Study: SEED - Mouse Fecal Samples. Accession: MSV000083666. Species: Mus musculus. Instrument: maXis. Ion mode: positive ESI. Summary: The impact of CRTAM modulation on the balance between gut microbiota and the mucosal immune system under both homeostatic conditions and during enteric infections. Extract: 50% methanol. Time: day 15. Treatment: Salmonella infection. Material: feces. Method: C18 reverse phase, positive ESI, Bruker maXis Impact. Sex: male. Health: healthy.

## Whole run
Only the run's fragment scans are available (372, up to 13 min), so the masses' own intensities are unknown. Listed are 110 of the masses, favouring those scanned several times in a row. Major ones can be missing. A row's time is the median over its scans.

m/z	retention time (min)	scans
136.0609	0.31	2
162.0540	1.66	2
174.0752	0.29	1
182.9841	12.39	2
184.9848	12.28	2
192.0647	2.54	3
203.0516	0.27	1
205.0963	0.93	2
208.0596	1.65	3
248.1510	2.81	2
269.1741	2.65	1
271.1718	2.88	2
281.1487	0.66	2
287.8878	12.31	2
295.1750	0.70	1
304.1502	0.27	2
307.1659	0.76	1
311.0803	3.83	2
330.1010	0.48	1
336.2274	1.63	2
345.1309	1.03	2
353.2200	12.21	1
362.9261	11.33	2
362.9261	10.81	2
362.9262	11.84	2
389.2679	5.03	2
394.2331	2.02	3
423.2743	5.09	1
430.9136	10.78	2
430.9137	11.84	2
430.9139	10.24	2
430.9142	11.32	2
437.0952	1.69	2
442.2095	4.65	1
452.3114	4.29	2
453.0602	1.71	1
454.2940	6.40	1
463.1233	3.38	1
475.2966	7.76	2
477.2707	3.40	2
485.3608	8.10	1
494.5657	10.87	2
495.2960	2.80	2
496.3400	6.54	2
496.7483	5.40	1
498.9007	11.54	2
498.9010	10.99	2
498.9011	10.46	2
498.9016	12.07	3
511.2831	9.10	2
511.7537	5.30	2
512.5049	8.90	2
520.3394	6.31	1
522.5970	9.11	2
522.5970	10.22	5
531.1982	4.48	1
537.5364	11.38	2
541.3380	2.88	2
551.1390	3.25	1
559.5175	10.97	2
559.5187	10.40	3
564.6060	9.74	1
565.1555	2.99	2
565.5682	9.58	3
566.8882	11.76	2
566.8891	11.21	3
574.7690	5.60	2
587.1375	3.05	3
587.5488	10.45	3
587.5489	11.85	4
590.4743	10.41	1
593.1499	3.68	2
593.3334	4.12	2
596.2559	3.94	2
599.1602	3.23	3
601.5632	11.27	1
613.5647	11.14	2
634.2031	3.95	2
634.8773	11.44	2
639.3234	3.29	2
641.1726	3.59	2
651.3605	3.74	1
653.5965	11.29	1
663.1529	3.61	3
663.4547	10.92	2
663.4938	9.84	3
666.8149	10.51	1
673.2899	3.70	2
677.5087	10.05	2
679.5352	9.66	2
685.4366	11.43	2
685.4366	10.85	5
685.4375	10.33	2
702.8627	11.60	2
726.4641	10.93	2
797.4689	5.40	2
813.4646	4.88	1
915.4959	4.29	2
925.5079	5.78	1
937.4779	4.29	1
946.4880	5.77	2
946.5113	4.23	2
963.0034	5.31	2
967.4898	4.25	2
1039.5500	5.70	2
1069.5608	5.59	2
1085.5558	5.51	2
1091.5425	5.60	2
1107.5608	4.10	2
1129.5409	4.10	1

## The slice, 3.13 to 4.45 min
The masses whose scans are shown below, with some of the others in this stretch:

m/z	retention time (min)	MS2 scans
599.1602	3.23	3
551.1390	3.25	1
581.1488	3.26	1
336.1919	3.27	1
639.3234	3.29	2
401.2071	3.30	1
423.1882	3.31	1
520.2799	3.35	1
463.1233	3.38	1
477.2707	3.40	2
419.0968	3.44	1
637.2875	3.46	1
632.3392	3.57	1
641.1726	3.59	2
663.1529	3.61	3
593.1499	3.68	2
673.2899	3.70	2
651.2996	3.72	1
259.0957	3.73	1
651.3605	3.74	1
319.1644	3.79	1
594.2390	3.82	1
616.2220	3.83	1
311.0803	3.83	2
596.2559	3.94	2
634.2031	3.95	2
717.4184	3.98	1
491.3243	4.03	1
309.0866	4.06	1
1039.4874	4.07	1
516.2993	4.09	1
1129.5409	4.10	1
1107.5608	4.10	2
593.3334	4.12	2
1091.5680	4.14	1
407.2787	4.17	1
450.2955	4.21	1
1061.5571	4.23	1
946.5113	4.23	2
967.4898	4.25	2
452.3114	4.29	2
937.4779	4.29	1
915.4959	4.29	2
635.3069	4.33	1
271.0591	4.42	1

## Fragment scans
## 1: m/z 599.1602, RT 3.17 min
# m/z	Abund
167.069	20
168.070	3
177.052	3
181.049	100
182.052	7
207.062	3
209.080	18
Ion formula probably C26H31O16+. Confidence 0.53.
Fragment ions: 167.069: C9H11O3+; 181.049: C9H9O4+; 209.080: C11H13O4+

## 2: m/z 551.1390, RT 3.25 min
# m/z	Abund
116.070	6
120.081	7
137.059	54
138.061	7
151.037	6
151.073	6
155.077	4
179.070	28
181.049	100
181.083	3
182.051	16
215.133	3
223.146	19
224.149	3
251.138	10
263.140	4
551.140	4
Composition C25H27O14+; not identified further. Confidence 0.97.
Fragment ions: 137.059: C8H9O2+; 151.037: C8H7O3+; 179.070: C10H11O3+; 181.049: C9H9O4+; 223.146: C17H19+; 551.140: precursor

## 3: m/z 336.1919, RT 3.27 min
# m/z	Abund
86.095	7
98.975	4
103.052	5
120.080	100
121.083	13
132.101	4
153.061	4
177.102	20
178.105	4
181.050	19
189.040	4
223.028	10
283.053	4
Likely formula C17H25N3O4 ([M+H]+, ion C17H26N3O4+). Confidence 0.94.
Fragment ions: 86.095: C5H12N+; 120.080: C8H10N+; 132.101: C6H14NO2+; 177.102: C10H13N2O+
Chance of each structure for C17H25N3O4 [M+H]+: Gly-Phe-Leu, CC(C)CC(NC(=O)C(Cc1ccccc1)NC(=O)CN)C(=O)O, p=0.20; Gly-Phe-Ile, CCC(C)C(NC(=O)C(Cc1ccccc1)NC(=O)CN)C(=O)O, p=0.06; Phe-Gly-Leu, CC(C)CC(NC(=O)CNC(=O)C(N)Cc1ccccc1)C(=O)O, p=0.03; none of these, p=0.71

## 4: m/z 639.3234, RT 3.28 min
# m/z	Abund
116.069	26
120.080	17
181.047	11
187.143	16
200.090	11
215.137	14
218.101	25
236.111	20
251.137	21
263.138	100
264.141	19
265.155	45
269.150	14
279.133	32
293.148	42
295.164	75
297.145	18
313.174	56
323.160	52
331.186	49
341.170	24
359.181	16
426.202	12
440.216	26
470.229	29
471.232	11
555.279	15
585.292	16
Ion formula probably C30H47N4O11+. Confidence 0.64.
Fragment ions: 116.069: C5H10NO2+; 120.080: C8H10N+; 187.143: C9H19N2O2+; 200.090: C9H14NO4+; 215.137: C10H19N2O3+; 218.101: C9H16NO5+; 236.111: C9H18NO6+; 251.137: C13H19N2O3+; 263.138: C14H19N2O3+; 265.155: C14H21N2O3+; 279.133: C14H19N2O4+; 293.148: C15H21N2O4+; 295.164: C15H23N2O4+; 297.145: C19H21O3+; 313.174: C15H25N2O5+; 470.229: C18H36N3O11+; 585.292: C30H41N4O8+
Chance of each structure for C30H46N4O11 [M+H]+: CC(C)CC(NC(=O)C(NCC(=O)C(O)C(O)C(O)CO)C(C)O)C(=O)NC(Cc1ccccc1)C(=O)N1CCCC1C(=O)O (in silico), p=0.14; none of these, p=0.86

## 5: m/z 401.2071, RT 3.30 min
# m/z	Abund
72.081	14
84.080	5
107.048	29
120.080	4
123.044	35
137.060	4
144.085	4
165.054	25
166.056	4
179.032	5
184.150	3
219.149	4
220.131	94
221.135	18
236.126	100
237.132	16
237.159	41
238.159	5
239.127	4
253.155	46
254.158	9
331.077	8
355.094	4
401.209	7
Likely formula C22H28N2O5 ([M+H]+, ion C22H29N2O5+). Confidence 0.98. Likely class: Phenols.
Fragment ions: 72.081: C4H10N+; 84.080: C5H10N+; 107.048: C7H7O+; 120.080: C8H10N+; 123.044: C7H7O2+; 165.054: C9H9O3+; 179.032: C9H7O4+; 220.131: C13H18NO2+; 236.126: C13H18NO3+; 237.159: C13H21N2O2+; 238.159: C17H20N+
Chance of each structure for C22H28N2O5 [M+H]+: O=C(CCc1ccc(O)cc1)NCCCCNC(=O)CCc1ccc(O)c(O)c1 (in silico), p=0.22; none of these, p=0.78

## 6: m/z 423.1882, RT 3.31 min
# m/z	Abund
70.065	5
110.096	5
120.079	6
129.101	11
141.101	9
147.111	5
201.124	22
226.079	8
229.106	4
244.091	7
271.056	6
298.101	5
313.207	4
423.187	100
Elutes with scan 5, and together they fit one molecule, C22H28N2O5, as [M+H]+ there and [M+Na]+ here. That would make the ion C22H28N2NaO5+.
Fragment ions: 70.065: C4H8N+; 110.096: C7H12N+; 120.079: C8H10N+; 129.101: C6H13N2O+; 141.101: C7H13N2O+; 147.111: C6H15N2O2+; 229.106: C11H17O5+; 244.091: C12H15NNaO3+; 271.056: C13H12NaO5+; 298.101: C15H17NNaO4+; 423.187: precursor

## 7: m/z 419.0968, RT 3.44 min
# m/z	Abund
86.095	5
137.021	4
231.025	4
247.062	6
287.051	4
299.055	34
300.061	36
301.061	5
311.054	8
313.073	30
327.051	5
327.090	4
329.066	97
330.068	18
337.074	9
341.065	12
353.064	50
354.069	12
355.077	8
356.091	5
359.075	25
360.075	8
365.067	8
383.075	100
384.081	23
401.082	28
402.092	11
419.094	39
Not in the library, but it fragments like 2'-Hydroxygenistein 8-C-glucoside (O=c1c(-c2ccc(O)cc2O)coc2c(C3OC(CO)C(O)C(O)C3O)c(O)cc(O)c12) offset by -30.0106 = -CH2O. Ion C20H19O10+, neutral C20H18O10. The scaffold is a hypothesis.
Fragment ions: 299.055: C16H11O6+; 311.054: C17H11O6+; 329.066: C17H13O7+; 341.065: C18H13O7+; 353.064: C19H13O7+; 355.077: C19H15O7+; 359.075: C18H15O8+; 383.075: C20H15O8+; 419.094: precursor

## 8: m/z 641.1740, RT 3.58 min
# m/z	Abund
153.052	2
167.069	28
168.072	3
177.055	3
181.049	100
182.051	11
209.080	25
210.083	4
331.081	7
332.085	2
Ion formula probably C28H33O17+. Confidence 0.67.
Fragment ions: 167.069: C9H11O3+; 181.049: C9H9O4+; 209.080: C11H13O4+; 331.081: C17H15O7+

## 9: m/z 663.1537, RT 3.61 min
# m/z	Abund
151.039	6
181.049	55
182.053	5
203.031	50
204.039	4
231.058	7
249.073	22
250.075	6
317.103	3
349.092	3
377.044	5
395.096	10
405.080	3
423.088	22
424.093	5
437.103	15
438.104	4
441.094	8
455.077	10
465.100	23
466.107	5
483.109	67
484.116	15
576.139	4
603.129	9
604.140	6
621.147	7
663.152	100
Likely formula C28H32O17 ([M+Na]+, ion C28H32NaO17+). Confidence 0.95.
Fragment ions: 151.039: C8H7O3+; 181.049: C9H9O4+; 203.031: C9H8NaO4+; 349.092: C17H17O8+; 377.044: C15H14NaO10+; 395.096: C18H19O10+; 603.129: C26H28NaO15+; 663.152: precursor

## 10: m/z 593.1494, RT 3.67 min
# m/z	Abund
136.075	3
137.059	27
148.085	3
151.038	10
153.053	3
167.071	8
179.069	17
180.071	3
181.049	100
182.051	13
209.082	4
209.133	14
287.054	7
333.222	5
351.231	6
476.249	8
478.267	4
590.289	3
Ion formula probably C27H29O15+. Confidence 0.53.
Fragment ions: 137.059: C8H9O2+; 151.038: C8H7O3+; 179.069: C10H11O3+; 181.049: C9H9O4+; 209.133: C16H17+; 287.054: C15H11O6+

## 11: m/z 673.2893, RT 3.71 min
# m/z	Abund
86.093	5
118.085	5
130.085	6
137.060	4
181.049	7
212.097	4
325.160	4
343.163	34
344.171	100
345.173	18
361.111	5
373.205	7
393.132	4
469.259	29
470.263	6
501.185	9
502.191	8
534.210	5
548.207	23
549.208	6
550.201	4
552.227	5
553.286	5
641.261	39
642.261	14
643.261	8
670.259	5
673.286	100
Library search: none. No formula scored well. Neutral losses: CH4O to 641.261. Low-mass fragments fit 118.085 C5H12NO2+.

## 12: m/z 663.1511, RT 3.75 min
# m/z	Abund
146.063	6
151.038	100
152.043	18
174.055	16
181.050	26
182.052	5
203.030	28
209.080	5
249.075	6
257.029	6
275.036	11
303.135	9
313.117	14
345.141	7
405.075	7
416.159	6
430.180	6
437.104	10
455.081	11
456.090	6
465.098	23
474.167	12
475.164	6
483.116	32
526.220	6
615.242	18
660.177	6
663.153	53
Likely formula C28H32O17 ([M+Na]+, ion C28H32NaO17+). Confidence 0.84. Likely class: Tannins.
Fragment ions: 151.038: C8H7O3+; 181.050: C9H9O4+; 203.030: C9H8NaO4+; 209.080: C11H13O4+; 249.075: C13H13O5+; 257.029: C10H9O8+; 313.117: C20H18NaO2+; 405.075: C17H18NaO10+; 455.081: C19H19O13+; 663.153: precursor

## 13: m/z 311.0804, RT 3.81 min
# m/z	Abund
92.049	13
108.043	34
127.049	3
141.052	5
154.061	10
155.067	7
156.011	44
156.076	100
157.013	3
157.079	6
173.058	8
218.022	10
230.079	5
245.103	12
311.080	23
[M+H]+ of C12H14N4O4S, probably Sulfadimethoxine, COc1cc(NS(=O)(=O)c2ccc(N)cc2)nc(OC)n1. Confidence 0.79. Likely class: Benzene and substituted derivatives.
Fragment ions: 92.049: C6H6N+; 108.043: C6H6NO+; 154.061: C6H8N3O2+; 156.011: C6H6NO2S+; 156.076: C6H10N3O2+; 218.022: C6H8N3O4S+; 245.103: C12H13N4O2+; 311.080: precursor
Chance of each structure for C12H14N4O4S [M+H]+: Sulfadimethoxine, COc1cc(NS(=O)(=O)c2ccc(N)cc2)nc(OC)n1, p=0.79; sulphamoprine, COc1cc(OC)nc(NS(=O)(=O)c2ccc(N)cc2)n1, p=0.09; Sulfadoxine, COc1ncnc(NS(=O)(=O)c2ccc(N)cc2)c1OC, p=0.05; none of these, p=0.07

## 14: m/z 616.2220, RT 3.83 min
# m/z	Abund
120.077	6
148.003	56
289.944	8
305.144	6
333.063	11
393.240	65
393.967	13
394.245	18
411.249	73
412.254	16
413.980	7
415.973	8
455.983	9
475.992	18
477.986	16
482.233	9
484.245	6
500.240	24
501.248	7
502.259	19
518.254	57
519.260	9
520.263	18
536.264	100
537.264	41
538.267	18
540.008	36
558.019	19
Likely formula C26H43NO10S2 ([M+Na]+, ion C26H43NNaO10S2+). Confidence 0.96. Likely class: Steroids and steroid derivatives.
Fragment ions: 120.077: C6H11NNa+; 518.254: C26H41NNaO6S+; 520.263: C26H43NNaO6S+; 536.264: C26H43NNaO7S+; 537.264: C26H42NaO10+

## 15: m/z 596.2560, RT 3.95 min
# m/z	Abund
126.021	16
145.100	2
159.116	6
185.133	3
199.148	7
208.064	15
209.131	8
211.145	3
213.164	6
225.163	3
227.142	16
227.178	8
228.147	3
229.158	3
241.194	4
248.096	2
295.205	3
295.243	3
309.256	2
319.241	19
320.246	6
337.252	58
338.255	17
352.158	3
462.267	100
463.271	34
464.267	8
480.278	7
[M+H]+ of C26H45NO10S2; a weak lead is 3-Sulfocholyltaurine, CC(CCC(=O)NCCS(=O)(=O)O)C1CCC2C3C(O)CC4CC(OS(=O)(=O)O)CCC4(C)C3CC(O)C12C or something close to it. Confidence 0.53. Likely class: Steroids and steroid derivatives.
Fragment ions: 126.021: C2H8NO3S+; 159.116: C12H15+; 199.148: C15H19+; 208.064: C7H14NO4S+; 209.131: C16H17+; 227.142: C16H19O+; 227.178: C17H23+; 464.267: C22H42NO7S+
Chance of each structure for C26H45NO10S2 [M+H]+: 3-Sulfocholyltaurine, CC(CCC(=O)NCCS(=O)(=O)O)C1CCC2C3C(O)CC4CC(OS(=O)(=O)O)CCC4(C)C3CC(O)C12C, p=0.40; CC(CCC(=O)NCCS(=O)(=O)O)C1CCC2C3C(OS(=O)(=O)O)CC4CC(O)CCC4(C)C3CC(O)C12C, p=0.13; CC(CCC(=O)NCCS(=O)(=O)O)C1CCC2C3C(OS(=O)(=O)O)C(O)C4CC(O)CCC4(C)C3CCC12C, p=0.06; none of these, p=0.41

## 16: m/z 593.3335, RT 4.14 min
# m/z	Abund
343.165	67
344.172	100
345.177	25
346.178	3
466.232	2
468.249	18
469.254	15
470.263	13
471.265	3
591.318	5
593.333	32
Likely formula C33H44N4O6 ([M+H]+, ion C33H45N4O6+). Confidence 0.88. Likely class: Tetrapyrroles and derivatives.
Fragment ions: 344.172: C22H22N3O+; 469.254: C28H37O6+; 593.333: precursor
Chance of each structure for C33H44N4O6 [M+H]+: CCC1=C(C)C(=O)NC1CC1=NC(=Cc2[nH]c(CC3NC(=O)C(CC)C3C)c(C)c2CCC(=O)O)C(CCC(=O)O)=C1C (in silico), p=0.12; CCC=C(C)C(Cc1[nH]c(C=C2N=C(CC3NC(=O)C(C)=C3CC)C(C)=C2CCC(=O)O)c(CCC(=O)O)c1C)NC=O, p=0.04; none of these, p=0.84

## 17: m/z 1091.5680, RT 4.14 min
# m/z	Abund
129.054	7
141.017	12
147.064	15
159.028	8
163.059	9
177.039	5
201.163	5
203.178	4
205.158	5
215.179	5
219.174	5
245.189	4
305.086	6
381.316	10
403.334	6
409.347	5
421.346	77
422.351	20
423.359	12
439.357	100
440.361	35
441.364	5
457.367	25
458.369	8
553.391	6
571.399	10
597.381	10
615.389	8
Likely formula C53H86O23 ([M+H]+, ion C53H87O23+). Confidence 0.99.
Fragment ions: 129.054: C6H9O3+; 141.017: C6H5O4+; 147.064: C6H11O4+; 159.028: C6H7O5+; 163.059: C6H11O5+; 177.039: C6H9O6+; 201.163: C15H21+; 203.178: C15H23+; 205.158: C14H21O+; 215.179: C16H23+; 219.174: C15H23O+; 245.189: C17H25O+; 305.086: C12H17O9+; 381.316: C27H41O+; 403.334: C30H43+; 409.347: C29H45O+; 421.346: C30H45O+; 423.359: C30H47O+; 439.357: C30H47O2+; 457.367: C30H49O3+
Chance of each structure for C53H86O23 [M+H]+: Kudzusaponin SA3, CC1OC(OC2C(OC3C(OC4CCC5(C)C(CCC6(C)C5CC=C5C7CC(C)(C)C(O)C(OC8OCC(O)C(O)C8O)C7(C)CCC56C)C4(C)CO)OC(C(=O)O)C(O)C3O)OC(CO)C(O)C2O)C(O)C(O)C1O, p=0.16; none of these, p=0.84

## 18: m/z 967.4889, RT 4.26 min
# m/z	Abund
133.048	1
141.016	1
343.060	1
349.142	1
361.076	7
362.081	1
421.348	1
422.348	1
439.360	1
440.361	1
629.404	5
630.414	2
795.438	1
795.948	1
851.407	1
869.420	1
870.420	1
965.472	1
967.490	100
Ion formula probably C47H76NaO19+. Confidence 0.69.
Fragment ions: 133.048: C5H9O4+; 141.016: C4H6NaO4+; 349.142: C22H21O4+; 361.076: C14H17O11+; 421.348: C23H49O6+; 795.438: C38H67O17+; 967.490: precursor
Chance of each structure for C47H76O19 [M+Na]+: Kudzusaponin SA2, CC1(C)CC2C3=CCC4C5(C)CCC(OC6OC(C(=O)O)C(O)C(O)C6OC6OC(CO)C(O)C(O)C6O)C(C)(CO)C5CCC4(C)C3(C)CCC2(C)C(OC2OCC(O)C(O)C2O)C1O, p=0.31; CC1(C)CC2C3=CCC4C5(C)CCC(OC6OC(C(=O)O)C(O)C(O)C6OC6OC(CO)C(O)C(O)C6O)C(C)(CO)C5CCC4(C)C3(C)CCC2(C)C(O)C1OC1OCC(O)C(O)C1O, p=0.13; none of these, p=0.56

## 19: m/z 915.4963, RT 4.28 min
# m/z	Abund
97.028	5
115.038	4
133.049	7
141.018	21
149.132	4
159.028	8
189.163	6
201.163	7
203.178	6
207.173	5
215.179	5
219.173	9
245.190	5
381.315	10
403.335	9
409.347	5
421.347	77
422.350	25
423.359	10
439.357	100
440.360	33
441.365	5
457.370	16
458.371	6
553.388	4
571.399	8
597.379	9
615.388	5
Likely formula C46H74O18 ([M+H]+, ion C46H75O18+). Confidence 0.98.
Fragment ions: 97.028: C5H5O2+; 115.038: C5H7O3+; 133.049: C5H9O4+; 141.018: C6H5O4+; 149.132: C11H17+; 159.028: C6H7O5+; 189.163: C14H21+; 201.163: C15H21+; 203.178: C15H23+; 207.173: C14H23O+; 215.179: C16H23+; 219.173: C15H23O+; 245.190: C17H25O+; 381.315: C27H41O+; 403.335: C30H43+; 409.347: C29H45O+; 423.359: C30H47O+; 439.357: C30H47O2+

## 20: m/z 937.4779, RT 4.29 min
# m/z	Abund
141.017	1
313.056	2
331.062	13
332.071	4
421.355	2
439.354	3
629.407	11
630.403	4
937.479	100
Appears at about the same time as scan 19, and together they fit one molecule, C46H74O18, as [M+H]+ there and [M+Na]+ here. So this ion is probably C46H74NaO18+.
Fragment ions: 141.017: C6H5O4+; 629.407: C30H61O13+; 937.479: precursor

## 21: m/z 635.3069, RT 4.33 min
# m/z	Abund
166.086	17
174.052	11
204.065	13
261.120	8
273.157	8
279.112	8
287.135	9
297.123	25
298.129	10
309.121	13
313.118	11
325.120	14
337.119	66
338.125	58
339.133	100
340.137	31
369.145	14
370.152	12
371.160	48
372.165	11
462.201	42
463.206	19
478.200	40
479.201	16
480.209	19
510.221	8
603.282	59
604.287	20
Likely formula C34H42N4O8 ([M+H]+, ion C34H43N4O8+). Confidence 0.95. Likely class: Tetrapyrroles and derivatives.
Fragment ions: 166.086: C9H12NO2+; 204.065: C11H10NO3+; 261.120: C14H17N2O3+; 273.157: C16H21N2O2+; 279.112: C17H15N2O2+; 297.123: C17H17N2O3+; 309.121: C18H17N2O3+; 325.120: C23H17O2+; 338.125: C22H16N3O+; 339.133: C19H19N2O4+; 370.152: C23H20N3O2+; 478.200: C31H28NO4+; 480.209: C26H30N3O6+; 603.282: C33H39N4O7+
Chance of each structure for C34H42N4O8 [M+H]+: CCC1=C(C)C(Cc2[nH]c(C3c4[nH]c(CC5NC(=O)C(C)=C5CCO)c(C)c4C(=O)C3C(=O)OC)c(CCC(=O)O)c2C)NC1=O (in silico), p=0.21; none of these, p=0.79

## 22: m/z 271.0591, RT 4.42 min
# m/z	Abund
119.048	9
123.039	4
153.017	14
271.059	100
Composition C15H11O5+; not identified further. Confidence 0.92.
Fragment ions: 119.048: C8H7O+; 153.017: C7H5O4+; 271.059: precursor

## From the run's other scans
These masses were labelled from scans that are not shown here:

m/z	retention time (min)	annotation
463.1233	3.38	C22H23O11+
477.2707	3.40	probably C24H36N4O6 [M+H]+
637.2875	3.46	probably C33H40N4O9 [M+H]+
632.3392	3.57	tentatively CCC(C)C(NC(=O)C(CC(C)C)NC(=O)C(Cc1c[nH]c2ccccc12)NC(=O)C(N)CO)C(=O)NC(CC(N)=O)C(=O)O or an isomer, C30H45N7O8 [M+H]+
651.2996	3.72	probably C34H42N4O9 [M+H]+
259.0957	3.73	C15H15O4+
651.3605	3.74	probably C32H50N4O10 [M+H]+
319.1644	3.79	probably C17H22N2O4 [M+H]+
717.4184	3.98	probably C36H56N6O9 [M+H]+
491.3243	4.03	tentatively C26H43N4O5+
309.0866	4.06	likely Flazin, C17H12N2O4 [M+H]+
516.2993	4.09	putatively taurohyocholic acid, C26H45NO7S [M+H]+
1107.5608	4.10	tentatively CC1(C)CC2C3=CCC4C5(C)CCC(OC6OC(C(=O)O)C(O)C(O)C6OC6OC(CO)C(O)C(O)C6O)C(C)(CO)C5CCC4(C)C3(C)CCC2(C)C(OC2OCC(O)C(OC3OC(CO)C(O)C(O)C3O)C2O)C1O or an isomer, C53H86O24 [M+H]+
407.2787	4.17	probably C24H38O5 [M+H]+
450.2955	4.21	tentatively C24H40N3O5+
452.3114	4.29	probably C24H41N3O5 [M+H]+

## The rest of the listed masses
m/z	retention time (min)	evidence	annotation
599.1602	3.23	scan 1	tentatively C26H31O16+
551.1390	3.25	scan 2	C25H27O14+
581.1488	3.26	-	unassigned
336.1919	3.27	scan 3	probably C17H25N3O4 [M+H]+
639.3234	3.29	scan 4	tentatively C30H47N4O11+
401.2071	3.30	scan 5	probably C22H28N2O5 [M+H]+
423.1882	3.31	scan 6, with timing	probably [M+Na]+ of the molecule that gives 401.2071 (C22H28N2O5)
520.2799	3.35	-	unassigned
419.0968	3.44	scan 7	C20H19O10+
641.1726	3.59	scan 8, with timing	probably [M+H]+ of the molecule that gives 663.1529 (C28H32O17)
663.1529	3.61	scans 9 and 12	probably C28H32O17 [M+Na]+
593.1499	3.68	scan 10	tentatively C27H29O15+
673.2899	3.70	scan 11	unassigned
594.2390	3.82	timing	probably [M+H]+ of the molecule that gives 616.2220 (C26H43NO10S2)
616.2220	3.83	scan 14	probably C26H43NO10S2 [M+Na]+
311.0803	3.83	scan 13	likely Sulfadimethoxine, C12H14N4O4S [M+H]+, often an added standard
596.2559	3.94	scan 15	tentatively 3-Sulfocholyltaurine or an isomer, C26H45NO10S2 [M+H]+
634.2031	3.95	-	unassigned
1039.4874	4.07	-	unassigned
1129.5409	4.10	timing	probably [M+Na]+ of the molecule that gives 1107.5608 (C53H86O24)
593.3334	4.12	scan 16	probably C33H44N4O6 [M+H]+
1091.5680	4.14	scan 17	probably C53H86O23 [M+H]+
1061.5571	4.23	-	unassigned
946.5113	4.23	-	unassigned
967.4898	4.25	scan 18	tentatively C47H76NaO19+
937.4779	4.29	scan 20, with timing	probably [M+Na]+ of the molecule that gives 915.4959 (C46H74O18)
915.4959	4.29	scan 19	probably C46H74O18 [M+H]+
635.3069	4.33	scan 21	probably C34H42N4O8 [M+H]+
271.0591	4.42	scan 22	C15H11O5+

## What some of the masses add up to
- At 3.30 min, 2 masses probably come from one molecule, C22H28N2O5: 401.2071 [M+H]+ and 423.1882 [M+Na]+.
- At 3.61 min, 2 masses probably come from one molecule, C28H32O17: 663.1529 [M+Na]+ and 641.1726 [M+H]+.
- At 3.83 min, 2 masses probably come from one molecule, C26H43NO10S2: 616.2220 [M+Na]+ and 594.2390 [M+H]+.
- At 4.10 min, 2 masses probably come from one molecule, tentatively CC1(C)CC2C3=CCC4C5(C)CCC(OC6OC(C(=O)O)C(O)C(O)C6OC6OC(CO)C(O)C(O)C6O)C(C)(CO)C5CCC4(C)C3(C)CCC2(C)C(OC2OCC(O)C(OC3OC(CO)C(O)C(O)C3O)C2O)C1O or an isomer (C53H86O24): 1107.5608 [M+H]+ and 1129.5409 [M+Na]+.
- At 4.29 min, 2 masses probably come from one molecule, C46H74O18: 915.4959 [M+H]+ and 937.4779 [M+Na]+.